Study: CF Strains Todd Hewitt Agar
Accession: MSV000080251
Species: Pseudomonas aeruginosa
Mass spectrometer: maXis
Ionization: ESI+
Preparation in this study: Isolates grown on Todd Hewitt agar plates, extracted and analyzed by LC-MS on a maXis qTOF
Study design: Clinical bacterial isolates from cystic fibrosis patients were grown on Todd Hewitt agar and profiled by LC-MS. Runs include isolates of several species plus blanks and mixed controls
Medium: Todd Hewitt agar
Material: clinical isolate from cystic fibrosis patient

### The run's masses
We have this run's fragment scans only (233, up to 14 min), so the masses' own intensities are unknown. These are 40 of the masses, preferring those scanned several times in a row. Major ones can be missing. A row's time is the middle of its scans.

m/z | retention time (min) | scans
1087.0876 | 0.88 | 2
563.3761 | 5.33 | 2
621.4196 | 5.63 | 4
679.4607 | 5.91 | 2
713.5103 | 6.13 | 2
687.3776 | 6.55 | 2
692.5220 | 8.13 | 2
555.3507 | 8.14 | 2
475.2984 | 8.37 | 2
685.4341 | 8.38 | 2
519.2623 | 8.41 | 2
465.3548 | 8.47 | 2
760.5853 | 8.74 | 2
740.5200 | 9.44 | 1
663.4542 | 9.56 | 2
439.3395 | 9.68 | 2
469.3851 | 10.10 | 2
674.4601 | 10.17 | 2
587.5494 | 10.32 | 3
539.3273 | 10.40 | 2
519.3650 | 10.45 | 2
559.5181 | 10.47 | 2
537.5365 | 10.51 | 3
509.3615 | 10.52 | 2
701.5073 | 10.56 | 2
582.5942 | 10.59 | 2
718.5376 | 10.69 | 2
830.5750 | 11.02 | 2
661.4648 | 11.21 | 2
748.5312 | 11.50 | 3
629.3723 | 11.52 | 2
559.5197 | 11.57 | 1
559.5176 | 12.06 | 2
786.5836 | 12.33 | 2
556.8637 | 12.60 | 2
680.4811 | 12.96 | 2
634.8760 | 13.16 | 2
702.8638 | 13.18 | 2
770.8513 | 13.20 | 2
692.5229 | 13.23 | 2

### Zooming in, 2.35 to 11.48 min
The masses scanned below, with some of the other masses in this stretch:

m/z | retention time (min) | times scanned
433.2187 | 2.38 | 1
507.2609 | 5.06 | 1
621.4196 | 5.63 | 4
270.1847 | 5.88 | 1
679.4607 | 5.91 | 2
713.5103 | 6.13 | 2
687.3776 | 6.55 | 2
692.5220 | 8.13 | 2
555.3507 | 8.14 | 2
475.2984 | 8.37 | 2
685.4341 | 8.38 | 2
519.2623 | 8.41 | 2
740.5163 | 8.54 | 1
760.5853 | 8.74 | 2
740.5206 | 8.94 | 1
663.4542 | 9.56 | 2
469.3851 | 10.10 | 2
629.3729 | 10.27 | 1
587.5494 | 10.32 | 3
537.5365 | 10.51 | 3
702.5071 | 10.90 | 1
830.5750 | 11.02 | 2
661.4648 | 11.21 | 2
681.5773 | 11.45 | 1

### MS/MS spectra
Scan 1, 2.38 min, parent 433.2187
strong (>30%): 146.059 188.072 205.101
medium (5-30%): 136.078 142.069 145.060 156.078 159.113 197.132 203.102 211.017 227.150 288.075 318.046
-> Not annotated.

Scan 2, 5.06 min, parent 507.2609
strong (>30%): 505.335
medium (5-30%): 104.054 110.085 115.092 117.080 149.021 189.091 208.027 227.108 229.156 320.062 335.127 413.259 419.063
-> No confident match or formula.

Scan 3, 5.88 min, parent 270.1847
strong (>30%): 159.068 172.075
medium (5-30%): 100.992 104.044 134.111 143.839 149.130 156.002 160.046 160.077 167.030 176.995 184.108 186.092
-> Ion C18H24NO+, likely [M+H]+ of C18H23NO; structure open. Some main peaks are unassigned, so the spectrum may be mixed.

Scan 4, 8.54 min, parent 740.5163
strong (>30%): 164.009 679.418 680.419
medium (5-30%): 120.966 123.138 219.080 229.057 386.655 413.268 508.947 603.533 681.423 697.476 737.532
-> Ion formula probably C39H76NNaO8P+. A better scan would help confirm this.

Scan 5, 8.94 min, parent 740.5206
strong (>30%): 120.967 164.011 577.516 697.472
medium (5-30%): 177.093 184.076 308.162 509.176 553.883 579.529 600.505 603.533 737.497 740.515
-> Ion formula probably C39H76NNaO8P+.
Annotated peaks: 120.967: C2H2O4P+; 184.076: C12H10NO+; 697.472: C37H71NaO8P+ loss of C2H5N; 740.515: C39H76NNaO8P+ precursor

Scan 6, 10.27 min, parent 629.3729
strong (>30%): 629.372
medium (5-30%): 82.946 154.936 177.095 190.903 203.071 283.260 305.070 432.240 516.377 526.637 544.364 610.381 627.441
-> Ion formula probably C33H59O7P2+.

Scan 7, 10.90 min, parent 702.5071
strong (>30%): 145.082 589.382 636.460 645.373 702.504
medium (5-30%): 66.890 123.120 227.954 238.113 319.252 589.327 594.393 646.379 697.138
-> Ion formula probably C38H73NO8P+.

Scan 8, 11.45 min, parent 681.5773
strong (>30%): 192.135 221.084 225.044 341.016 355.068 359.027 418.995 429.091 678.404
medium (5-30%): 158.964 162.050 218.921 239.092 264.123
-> Reads as siloxane background ion. A better scan would help confirm this.

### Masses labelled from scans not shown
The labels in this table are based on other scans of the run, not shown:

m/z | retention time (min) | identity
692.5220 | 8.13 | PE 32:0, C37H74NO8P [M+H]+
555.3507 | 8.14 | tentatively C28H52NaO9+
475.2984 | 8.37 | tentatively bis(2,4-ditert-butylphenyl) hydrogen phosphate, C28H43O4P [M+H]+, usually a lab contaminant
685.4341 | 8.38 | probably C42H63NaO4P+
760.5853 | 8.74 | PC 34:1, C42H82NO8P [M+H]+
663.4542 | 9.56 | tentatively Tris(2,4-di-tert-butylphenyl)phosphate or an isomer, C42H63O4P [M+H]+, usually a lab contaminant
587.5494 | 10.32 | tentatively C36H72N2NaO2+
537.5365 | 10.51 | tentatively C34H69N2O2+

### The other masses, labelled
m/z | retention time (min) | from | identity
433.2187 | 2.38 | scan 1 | unknown
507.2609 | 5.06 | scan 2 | unknown
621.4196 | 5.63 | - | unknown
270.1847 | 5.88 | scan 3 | probably C18H23NO [M+H]+ (the spectrum may be mixed)
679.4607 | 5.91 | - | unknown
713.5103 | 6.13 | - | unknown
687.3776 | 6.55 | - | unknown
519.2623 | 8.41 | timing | probably [M+2Na-H]+ of the molecule that gives 475.2984 (C28H43O4P), usually a lab contaminant
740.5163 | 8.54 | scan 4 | tentatively C39H76NNaO8P+
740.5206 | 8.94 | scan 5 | tentatively C39H76NNaO8P+
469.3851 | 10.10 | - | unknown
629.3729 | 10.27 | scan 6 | tentatively C33H59O7P2+
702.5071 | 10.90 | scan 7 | tentatively C38H73NO8P+
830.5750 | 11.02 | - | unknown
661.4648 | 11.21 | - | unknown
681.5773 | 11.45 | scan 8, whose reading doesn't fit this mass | unknown

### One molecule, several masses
- At 8.37 min, 2 masses probably come from one molecule, tentatively bis(2,4-ditert-butylphenyl) hydrogen phosphate (C28H43O4P), usually a lab contaminant: 475.2984 [M+H]+ and 519.2623 [M+2Na-H]+.